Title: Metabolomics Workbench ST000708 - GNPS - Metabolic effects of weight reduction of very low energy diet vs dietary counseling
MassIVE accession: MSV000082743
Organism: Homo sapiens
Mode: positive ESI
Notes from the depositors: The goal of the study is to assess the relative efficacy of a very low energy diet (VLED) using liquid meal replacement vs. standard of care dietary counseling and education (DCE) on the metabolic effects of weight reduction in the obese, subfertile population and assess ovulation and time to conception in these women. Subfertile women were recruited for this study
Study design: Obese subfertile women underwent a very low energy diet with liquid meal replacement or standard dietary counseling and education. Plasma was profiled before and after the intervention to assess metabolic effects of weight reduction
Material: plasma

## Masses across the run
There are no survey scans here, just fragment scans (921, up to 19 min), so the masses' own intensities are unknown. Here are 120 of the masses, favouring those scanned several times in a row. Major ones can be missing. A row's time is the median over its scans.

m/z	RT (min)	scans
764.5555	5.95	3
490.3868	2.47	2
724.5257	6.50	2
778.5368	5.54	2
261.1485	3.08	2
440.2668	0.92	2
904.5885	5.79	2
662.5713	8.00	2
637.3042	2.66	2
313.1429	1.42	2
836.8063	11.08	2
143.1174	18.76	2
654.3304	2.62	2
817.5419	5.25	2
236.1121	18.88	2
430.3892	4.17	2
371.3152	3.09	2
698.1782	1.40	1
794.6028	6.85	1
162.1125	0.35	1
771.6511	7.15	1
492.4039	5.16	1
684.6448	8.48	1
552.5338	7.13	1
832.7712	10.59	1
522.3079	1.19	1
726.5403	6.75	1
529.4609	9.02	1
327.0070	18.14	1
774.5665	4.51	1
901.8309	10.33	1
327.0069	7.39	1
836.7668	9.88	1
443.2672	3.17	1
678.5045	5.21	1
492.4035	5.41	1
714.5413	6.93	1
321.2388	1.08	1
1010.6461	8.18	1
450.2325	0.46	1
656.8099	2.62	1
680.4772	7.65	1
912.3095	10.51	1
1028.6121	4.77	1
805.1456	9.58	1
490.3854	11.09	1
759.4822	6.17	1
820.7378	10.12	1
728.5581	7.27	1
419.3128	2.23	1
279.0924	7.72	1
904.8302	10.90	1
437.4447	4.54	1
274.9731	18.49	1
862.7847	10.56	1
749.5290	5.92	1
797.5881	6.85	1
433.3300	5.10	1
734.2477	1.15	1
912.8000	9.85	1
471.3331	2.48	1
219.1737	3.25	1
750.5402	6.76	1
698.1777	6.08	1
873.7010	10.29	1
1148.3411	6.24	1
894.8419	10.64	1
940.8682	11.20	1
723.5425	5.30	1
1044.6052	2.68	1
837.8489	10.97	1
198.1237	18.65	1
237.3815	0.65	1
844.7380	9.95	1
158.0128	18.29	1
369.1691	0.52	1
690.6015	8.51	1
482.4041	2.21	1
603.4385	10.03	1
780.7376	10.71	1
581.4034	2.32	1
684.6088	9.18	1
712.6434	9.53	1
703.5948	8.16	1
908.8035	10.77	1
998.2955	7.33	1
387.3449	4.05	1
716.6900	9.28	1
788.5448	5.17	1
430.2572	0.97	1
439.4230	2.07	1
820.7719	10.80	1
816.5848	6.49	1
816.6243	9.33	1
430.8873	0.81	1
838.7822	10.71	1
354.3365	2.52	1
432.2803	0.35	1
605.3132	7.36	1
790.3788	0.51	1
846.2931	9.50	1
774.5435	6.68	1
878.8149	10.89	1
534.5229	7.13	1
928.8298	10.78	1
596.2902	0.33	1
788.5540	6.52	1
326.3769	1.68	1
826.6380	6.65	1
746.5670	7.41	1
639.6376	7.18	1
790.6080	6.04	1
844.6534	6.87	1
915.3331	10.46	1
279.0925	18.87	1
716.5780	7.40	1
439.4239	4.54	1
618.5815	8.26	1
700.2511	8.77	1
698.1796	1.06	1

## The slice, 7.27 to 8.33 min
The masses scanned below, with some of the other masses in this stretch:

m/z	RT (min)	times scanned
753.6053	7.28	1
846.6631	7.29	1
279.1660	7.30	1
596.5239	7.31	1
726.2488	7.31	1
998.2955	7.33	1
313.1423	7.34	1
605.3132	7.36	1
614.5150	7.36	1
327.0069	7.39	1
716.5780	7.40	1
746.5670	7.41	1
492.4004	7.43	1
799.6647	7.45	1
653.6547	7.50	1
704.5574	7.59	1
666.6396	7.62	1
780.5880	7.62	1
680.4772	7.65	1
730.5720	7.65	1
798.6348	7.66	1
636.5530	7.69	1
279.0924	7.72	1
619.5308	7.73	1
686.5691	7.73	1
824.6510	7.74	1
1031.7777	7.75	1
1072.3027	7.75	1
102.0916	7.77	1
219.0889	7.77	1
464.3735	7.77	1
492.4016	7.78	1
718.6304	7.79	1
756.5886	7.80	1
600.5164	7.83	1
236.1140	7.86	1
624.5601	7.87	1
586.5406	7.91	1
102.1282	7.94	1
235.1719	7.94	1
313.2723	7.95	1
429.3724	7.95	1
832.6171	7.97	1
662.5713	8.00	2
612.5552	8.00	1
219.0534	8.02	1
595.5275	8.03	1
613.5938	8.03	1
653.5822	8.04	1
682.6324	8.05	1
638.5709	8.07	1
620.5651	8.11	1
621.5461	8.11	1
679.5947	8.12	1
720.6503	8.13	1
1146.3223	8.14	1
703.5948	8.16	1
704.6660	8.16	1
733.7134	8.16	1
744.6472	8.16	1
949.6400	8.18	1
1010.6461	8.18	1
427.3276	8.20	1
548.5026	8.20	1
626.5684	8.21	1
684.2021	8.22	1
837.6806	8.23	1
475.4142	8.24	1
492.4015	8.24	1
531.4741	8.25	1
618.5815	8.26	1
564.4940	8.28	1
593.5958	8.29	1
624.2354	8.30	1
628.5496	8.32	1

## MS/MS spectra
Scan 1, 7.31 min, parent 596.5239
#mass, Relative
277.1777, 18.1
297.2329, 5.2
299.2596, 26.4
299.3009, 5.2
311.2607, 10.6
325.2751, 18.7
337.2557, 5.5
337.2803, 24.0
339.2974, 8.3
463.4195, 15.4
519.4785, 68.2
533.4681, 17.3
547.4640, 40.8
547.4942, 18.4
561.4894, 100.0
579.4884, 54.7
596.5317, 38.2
Likely formula C36H66O5 ([M+NH4]+, ion C36H70NO5+). Confidence 0.97. Likely class: Glycerolipids.
Peak formulas, by exact mass: 561.4894: C36H65O4+; 547.4942: C35H65NO3+•; 519.4785: C34H63O3+; 463.4195: C33H53N+•; 325.2751: C20H37O3+; 311.2607: C22H33N+•; 299.2596: C18H35O3+

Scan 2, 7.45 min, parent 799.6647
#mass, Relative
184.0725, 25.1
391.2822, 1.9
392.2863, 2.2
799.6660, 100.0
Level 3: SM 41:2;O2 | C46H91N2O6P | [M+H]+.
Peak formulas, by exact mass: 799.6660: precursor; 184.0725: C5H15NO4P+

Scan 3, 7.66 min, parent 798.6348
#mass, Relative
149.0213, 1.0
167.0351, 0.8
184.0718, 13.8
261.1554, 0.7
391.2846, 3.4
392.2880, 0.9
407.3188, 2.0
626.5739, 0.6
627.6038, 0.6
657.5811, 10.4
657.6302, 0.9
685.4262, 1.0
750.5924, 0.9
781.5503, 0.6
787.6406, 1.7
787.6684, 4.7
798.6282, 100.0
ether phosphatidylcholine; PC O-38:3; C46H88NO7P; [M+H]+.
Peak formulas, by exact mass: 798.6282: precursor; 657.6302: C41H86O3P+; 657.5811: C43H77O4+; 627.6038: C43H79O2+; 407.3188: C28H41NO+•; 391.2846: C24H39O4+

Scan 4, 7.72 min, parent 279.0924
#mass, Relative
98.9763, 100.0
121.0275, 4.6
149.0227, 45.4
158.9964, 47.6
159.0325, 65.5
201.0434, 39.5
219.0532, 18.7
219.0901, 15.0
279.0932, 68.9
Ion formula C18H16OP+; adduct and structure open. Much of the strong signal is not assigned to this ion.

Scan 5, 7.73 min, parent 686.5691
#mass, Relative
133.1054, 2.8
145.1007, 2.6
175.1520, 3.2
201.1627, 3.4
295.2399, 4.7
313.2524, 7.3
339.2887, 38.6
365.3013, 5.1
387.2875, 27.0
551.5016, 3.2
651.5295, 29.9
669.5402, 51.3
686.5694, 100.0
Ion formula probably C43H76NO5+. A better scan would help confirm this.

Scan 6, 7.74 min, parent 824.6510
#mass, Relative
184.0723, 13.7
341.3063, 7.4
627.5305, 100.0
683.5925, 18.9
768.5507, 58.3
Ion formula probably C48H91NO7P+. Another ion of the same compound would help confirm this. Confidence 0.52.
Peak formulas, by exact mass: 627.5305: C41H71O4+; 341.3063: C21H41O3+; 184.0723: C5H15NO4P+

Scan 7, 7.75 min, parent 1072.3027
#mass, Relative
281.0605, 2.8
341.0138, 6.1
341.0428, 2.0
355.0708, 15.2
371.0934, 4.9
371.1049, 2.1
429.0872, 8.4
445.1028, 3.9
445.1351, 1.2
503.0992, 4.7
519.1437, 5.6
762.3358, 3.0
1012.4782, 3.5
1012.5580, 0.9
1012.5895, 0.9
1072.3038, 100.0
Likely siloxane background ion. A better scan would help confirm this. Confidence 0.93.

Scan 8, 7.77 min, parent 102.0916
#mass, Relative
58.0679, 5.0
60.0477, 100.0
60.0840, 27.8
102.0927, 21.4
Ion formula probably C5H12NO+. Much of the strong signal is not assigned to this ion.

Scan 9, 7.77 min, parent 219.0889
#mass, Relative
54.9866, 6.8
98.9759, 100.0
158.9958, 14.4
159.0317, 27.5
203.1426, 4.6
Likely metal adduct ion. Confidence 0.71.

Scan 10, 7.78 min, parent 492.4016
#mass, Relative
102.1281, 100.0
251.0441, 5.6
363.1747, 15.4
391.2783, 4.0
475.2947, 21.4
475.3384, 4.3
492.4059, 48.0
Small ions: 102.1281 C6H16N+. Tentative formulas, best first: C30H54NO4+, score 0.12. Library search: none.

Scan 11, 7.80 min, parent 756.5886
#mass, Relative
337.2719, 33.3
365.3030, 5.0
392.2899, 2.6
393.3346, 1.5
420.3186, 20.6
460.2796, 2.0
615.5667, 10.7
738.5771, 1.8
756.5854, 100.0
Ion formula C43H83NO7P+; adduct and structure open. Confidence 1.00. Likely class: Glycerophospholipids.
Peak formulas, by exact mass: 756.5854: precursor; 738.5771: C43H81NO6P+; 460.2796: C23H43NO6P+; 393.3346: C25H45O3+; 392.2899: C20H43NO4P+; 365.3030: C23H41O3+; 337.2719: C21H37O3+

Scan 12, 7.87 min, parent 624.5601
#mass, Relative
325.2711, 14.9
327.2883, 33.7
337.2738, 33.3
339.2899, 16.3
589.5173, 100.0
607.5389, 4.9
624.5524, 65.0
Likely formula C38H70O5 ([M+NH4]+, ion C38H74NO5+). Confidence 0.97. Likely class: Glycerolipids.
Peak formulas, by exact mass: 624.5524: precursor; 589.5173: C38H69O4+; 339.2899: C21H39O3+; 337.2738: C21H37O3+; 327.2883: C20H39O3+

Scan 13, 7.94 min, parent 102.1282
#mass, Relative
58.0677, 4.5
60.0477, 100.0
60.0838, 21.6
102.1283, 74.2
Ion formula probably C6H16N+. Much of the strong signal is not assigned to this ion.

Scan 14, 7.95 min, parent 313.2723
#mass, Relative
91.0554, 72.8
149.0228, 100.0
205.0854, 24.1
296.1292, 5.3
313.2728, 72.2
Ion formula C19H37O3+; adduct and structure open. A better scan would help confirm this.

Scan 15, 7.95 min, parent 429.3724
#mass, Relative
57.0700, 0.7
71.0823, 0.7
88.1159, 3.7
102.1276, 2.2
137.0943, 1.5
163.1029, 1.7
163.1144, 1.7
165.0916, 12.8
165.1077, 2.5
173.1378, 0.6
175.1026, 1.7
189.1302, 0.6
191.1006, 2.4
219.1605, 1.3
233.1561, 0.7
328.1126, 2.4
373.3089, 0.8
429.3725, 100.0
Ion formula probably C29H49O2+.

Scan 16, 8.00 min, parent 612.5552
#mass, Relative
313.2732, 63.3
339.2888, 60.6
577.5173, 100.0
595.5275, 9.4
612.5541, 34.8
The fragments point to diacylglycerol: DG 16:0_18:1, C37H70O5, [M+NH4]+.
Peak formulas, by exact mass: 612.5541: precursor; 595.5275: C37H71O5+; 577.5173: C37H69O4+; 339.2888: C21H39O3+; 313.2732: C19H37O3+

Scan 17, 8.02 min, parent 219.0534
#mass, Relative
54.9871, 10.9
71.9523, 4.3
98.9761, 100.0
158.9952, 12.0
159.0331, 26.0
Likely metal adduct ion. Confidence 0.60.

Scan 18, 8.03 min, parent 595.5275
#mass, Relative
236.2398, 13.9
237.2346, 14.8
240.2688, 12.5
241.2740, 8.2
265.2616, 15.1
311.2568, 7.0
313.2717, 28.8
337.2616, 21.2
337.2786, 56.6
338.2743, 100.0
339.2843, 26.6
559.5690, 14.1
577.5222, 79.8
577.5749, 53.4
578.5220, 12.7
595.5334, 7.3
Elutes with scan 16, and together they fit one molecule, C37H70O5, as [M+NH4]+ there and [M+H]+ here. That would make the ion C37H71O5+.

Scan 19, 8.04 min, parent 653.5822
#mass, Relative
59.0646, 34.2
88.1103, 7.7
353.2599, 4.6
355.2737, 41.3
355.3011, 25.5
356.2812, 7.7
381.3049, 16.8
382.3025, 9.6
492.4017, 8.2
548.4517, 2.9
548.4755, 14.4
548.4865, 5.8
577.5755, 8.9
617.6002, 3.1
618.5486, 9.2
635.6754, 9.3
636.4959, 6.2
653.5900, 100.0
Ion formula probably C39H77N2O5+.

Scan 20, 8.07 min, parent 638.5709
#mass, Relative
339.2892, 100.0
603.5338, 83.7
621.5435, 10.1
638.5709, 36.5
[M+NH4]+ of DG 18:1_18:1, C39H72O5 (rule-based lipid annotation).
Peak formulas, by exact mass: 638.5709: precursor; 621.5435: C39H73O5+; 603.5338: C39H71O4+; 339.2892: C21H39O3+

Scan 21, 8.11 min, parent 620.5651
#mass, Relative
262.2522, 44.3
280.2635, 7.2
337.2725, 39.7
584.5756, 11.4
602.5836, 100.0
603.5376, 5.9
Ion formula probably C39H74NO4+.

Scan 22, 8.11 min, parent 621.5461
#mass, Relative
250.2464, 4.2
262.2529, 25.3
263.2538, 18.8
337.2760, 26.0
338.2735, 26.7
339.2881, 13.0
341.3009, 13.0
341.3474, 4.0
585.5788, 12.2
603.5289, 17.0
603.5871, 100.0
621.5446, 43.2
Elutes with scan 20, and the two masses fit one molecule, C39H72O5, as [M+NH4]+ there and [M+H]+ here. That would make the ion C39H73O5+.

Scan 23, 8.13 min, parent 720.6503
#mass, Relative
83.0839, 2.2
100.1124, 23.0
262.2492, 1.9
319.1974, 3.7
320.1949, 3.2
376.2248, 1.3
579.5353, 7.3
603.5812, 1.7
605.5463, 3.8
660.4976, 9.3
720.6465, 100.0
[M+H]+ of C45H85NO5; probably CCCCCCCCC=CCCCCCCCC(=O)OCC(COCCN(CC)CC)OC(=O)CCCCCCCC=CCCCCCCCC or a near isomer. Confidence 0.71.
Peak formulas, by exact mass: 720.6465: precursor; 605.5463: C39H73O4+; 579.5353: C37H71O4+; 100.1124: C6H14N+

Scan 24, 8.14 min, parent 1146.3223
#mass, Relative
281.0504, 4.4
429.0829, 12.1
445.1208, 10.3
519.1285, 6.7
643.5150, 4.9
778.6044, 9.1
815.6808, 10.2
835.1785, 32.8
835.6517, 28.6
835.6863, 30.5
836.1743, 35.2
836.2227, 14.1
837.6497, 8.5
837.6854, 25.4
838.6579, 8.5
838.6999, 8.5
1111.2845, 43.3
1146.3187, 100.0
Likely siloxane background ion. A better scan would help confirm this. Confidence 0.93.

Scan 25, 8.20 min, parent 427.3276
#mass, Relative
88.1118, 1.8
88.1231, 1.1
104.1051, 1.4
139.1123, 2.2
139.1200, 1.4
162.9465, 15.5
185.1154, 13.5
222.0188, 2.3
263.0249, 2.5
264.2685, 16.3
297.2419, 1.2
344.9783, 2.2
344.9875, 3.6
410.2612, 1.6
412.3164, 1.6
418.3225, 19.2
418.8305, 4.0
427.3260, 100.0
Small ions: 139.1123 C9H15O+, 88.1118 C5H14N+. No formula scored well. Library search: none.

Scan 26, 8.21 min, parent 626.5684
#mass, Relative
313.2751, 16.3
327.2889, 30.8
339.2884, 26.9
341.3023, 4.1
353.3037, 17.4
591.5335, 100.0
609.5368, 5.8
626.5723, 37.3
Lipid: DG 35:1 (C38H72O5, [M+NH4]+).
Peak formulas, by exact mass: 626.5723: precursor; 591.5335: C38H71O4+; 353.3037: C22H41O3+; 339.2884: C21H39O3+; 327.2889: C20H39O3+; 313.2751: C19H37O3+

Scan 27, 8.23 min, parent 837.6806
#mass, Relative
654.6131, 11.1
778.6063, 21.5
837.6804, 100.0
Likely the lipid SM 42:1;O2 (C47H95N2O6P, [M+Na]+). Confidence 0.83.
Peak formulas, by exact mass: 837.6804: precursor; 778.6063: C44H86NNaO6P+

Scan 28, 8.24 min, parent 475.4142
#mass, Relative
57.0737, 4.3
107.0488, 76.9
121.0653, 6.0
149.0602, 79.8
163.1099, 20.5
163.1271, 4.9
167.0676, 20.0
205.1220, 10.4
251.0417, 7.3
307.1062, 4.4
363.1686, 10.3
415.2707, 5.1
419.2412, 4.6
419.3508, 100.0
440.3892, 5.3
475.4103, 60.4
Precursor loses C4H8 to 419.3508. Tentative formulas, best first: C31H55O3+, score 0.86. The first would be C31H54O3 as [M+H]+. Assuming C31H55O3+: assigned product ions: 419.3508 C27H47O3+, 205.1220 C13H17O2+, 149.0602 C9H9O2+, 121.0653 C8H9O+, 107.0488 C7H7O+. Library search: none.

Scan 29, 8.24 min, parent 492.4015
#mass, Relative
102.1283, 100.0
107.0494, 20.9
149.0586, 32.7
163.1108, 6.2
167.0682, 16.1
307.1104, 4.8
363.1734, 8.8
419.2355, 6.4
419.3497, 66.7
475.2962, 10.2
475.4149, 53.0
Small ions: 107.0494 C7H7O+, 102.1283 C6H16N+. No formula scored well. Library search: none.

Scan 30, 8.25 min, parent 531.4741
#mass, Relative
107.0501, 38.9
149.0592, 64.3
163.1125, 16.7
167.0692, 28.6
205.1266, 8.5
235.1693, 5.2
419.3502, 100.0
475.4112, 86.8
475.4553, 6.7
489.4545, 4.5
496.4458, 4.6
[M+H]+ of C35H62O3; probably Irganox 1076, CCCCCCCCCCCCCCCCCCOC(=O)CCc1cc(C(C)(C)C)c(O)c(C(C)(C)C)c1 or a near isomer. Confidence 0.77. Likely class: Fatty Acyls.
Peak formulas, by exact mass: 419.3502: C27H47O3+; 235.1693: C15H23O2+; 167.0692: C9H11O3+; 163.1125: C11H15O+; 149.0592: C9H9O2+

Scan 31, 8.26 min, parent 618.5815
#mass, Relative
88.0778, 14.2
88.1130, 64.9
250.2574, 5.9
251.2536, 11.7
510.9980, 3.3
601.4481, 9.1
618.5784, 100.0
Ion formula probably C38H77NNaO3+. Another ion of the same compound would help confirm this.

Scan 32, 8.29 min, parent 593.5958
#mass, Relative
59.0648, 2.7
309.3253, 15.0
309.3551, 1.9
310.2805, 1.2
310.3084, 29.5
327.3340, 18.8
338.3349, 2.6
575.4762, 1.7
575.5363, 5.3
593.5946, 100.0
Tentatively CCCCCCCCCCCCCCCCCC(=O)NCCNC(=O)CCCCCCCCCCCCCCCCC or a related isomer (C38H76N2O2, [M+H]+). Confidence 0.70. Likely class: Fatty Acyls. A better scan would help confirm this.
Peak formulas, by exact mass: 593.5946: precursor; 310.3084: C20H40NO+; 309.3253: C20H41N2+

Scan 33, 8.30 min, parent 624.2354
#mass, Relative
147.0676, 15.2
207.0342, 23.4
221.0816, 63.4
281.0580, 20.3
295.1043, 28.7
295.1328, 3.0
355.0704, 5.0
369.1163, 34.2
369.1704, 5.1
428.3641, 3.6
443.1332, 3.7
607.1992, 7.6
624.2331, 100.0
Likely siloxane background ion. Confidence 0.95.

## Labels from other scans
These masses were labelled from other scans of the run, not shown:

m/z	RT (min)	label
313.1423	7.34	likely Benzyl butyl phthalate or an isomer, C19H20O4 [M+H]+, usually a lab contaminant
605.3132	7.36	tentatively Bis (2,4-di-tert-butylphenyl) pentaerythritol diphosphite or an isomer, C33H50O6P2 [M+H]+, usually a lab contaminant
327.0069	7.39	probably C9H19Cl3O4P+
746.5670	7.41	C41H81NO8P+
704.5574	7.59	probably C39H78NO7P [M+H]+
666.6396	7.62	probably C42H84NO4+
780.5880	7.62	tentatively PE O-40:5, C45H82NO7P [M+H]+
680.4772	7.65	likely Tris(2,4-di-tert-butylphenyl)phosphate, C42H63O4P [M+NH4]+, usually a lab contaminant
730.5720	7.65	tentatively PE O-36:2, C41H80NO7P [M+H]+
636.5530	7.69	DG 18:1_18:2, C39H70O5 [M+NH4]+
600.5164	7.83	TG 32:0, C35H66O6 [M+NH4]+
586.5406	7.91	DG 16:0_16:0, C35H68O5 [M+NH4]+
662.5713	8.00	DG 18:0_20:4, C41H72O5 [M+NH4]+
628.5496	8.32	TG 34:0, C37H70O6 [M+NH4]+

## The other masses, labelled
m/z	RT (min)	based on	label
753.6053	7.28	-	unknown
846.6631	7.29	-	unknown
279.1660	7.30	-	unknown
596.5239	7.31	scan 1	probably C36H66O5 [M+NH4]+
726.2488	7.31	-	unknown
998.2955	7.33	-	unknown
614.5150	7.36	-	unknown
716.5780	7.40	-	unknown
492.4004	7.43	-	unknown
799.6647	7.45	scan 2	SM 41:2;O2, C46H91N2O6P [M+H]+
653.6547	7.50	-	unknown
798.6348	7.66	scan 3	PC O-38:3, C46H88NO7P [M+H]+
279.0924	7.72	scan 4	probably C18H16OP+ (the spectrum may be mixed)
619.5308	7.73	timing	probably [M+H]+ of the molecule that gives 636.5530 (DG 18:1_18:2)
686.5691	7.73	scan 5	tentatively C43H76NO5+
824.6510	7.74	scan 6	tentatively C48H91NO7P+
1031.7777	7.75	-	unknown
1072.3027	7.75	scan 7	probably a siloxane background ion
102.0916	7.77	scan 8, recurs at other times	tentatively C5H12NO+ (the spectrum may be mixed) (perhaps background, or a peak's tail)
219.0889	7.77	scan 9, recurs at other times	probably a metal adduct ion (perhaps background, or a peak's tail)
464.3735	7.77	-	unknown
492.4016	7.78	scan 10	unknown
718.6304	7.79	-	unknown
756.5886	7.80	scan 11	C43H83NO7P+
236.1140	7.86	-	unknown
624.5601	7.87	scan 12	probably C38H70O5 [M+NH4]+
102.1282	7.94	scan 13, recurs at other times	tentatively C6H16N+ (the spectrum may be mixed) (perhaps background, or a peak's tail)
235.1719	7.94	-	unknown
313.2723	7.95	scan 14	probably C19H37O3+
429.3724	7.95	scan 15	tentatively C29H49O2+
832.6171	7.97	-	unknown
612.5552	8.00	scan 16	DG 16:0_18:1, C37H70O5 [M+NH4]+
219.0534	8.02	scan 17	probably a metal adduct ion
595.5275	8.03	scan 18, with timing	probably [M+H]+ of the molecule that gives 612.5552 (DG 16:0_18:1)
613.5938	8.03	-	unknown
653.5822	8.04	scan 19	tentatively C39H77N2O5+
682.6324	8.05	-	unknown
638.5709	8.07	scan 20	DG 18:1_18:1, C39H72O5 [M+NH4]+
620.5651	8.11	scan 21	tentatively C39H74NO4+
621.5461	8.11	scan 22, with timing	probably [M+H]+ of the molecule that gives 638.5709 (DG 18:1_18:1)
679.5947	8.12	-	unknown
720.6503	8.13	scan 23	likely CCCCCCCCC=CCCCCCCCC(=O)OCC(COCCN(CC)CC)OC(=O)CCCCCCCC=CCCCCCCCC or an isomer, C45H85NO5 [M+H]+
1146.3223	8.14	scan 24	probably a siloxane background ion
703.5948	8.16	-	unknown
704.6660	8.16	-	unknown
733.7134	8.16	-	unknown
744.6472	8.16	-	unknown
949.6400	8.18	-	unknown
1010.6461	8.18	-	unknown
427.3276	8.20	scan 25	unknown
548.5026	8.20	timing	probably [M+NH4]+ of the molecule that gives 531.4741 (likely Irganox 1076 or an isomer), usually a lab contaminant
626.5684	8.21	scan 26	DG 35:1, C38H72O5 [M+NH4]+
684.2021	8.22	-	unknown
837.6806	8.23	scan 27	likely SM 42:1;O2, C47H95N2O6P [M+Na]+
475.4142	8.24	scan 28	unknown
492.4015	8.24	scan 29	unknown
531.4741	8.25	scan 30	likely Irganox 1076 or an isomer, C35H62O3 [M+H]+, usually a lab contaminant
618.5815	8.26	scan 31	tentatively C38H77NNaO3+
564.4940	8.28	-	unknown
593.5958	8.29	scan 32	tentatively CCCCCCCCCCCCCCCCCC(=O)NCCNC(=O)CCCCCCCCCCCCCCCCC or an isomer, C38H76N2O2 [M+H]+, usually a lab contaminant
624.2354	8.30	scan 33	probably a siloxane background ion

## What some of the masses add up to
- At 7.69 min, 2 masses probably come from one molecule, DG 18:1_18:2 (C39H70O5): 636.5530 [M+NH4]+ and 619.5308 [M+H]+.
- At 8.00 min, 2 masses probably come from one molecule, DG 16:0_18:1 (C37H70O5): 612.5552 [M+NH4]+ and 595.5275 [M+H]+.
- At 8.07 min, 2 masses probably come from one molecule, DG 18:1_18:1 (C39H72O5): 638.5709 [M+NH4]+ and 621.5461 [M+H]+.
- At 8.25 min, 2 masses probably come from one molecule, likely Irganox 1076 or an isomer (C35H62O3), usually a lab contaminant: 531.4741 [M+H]+ and 548.5026 [M+NH4]+.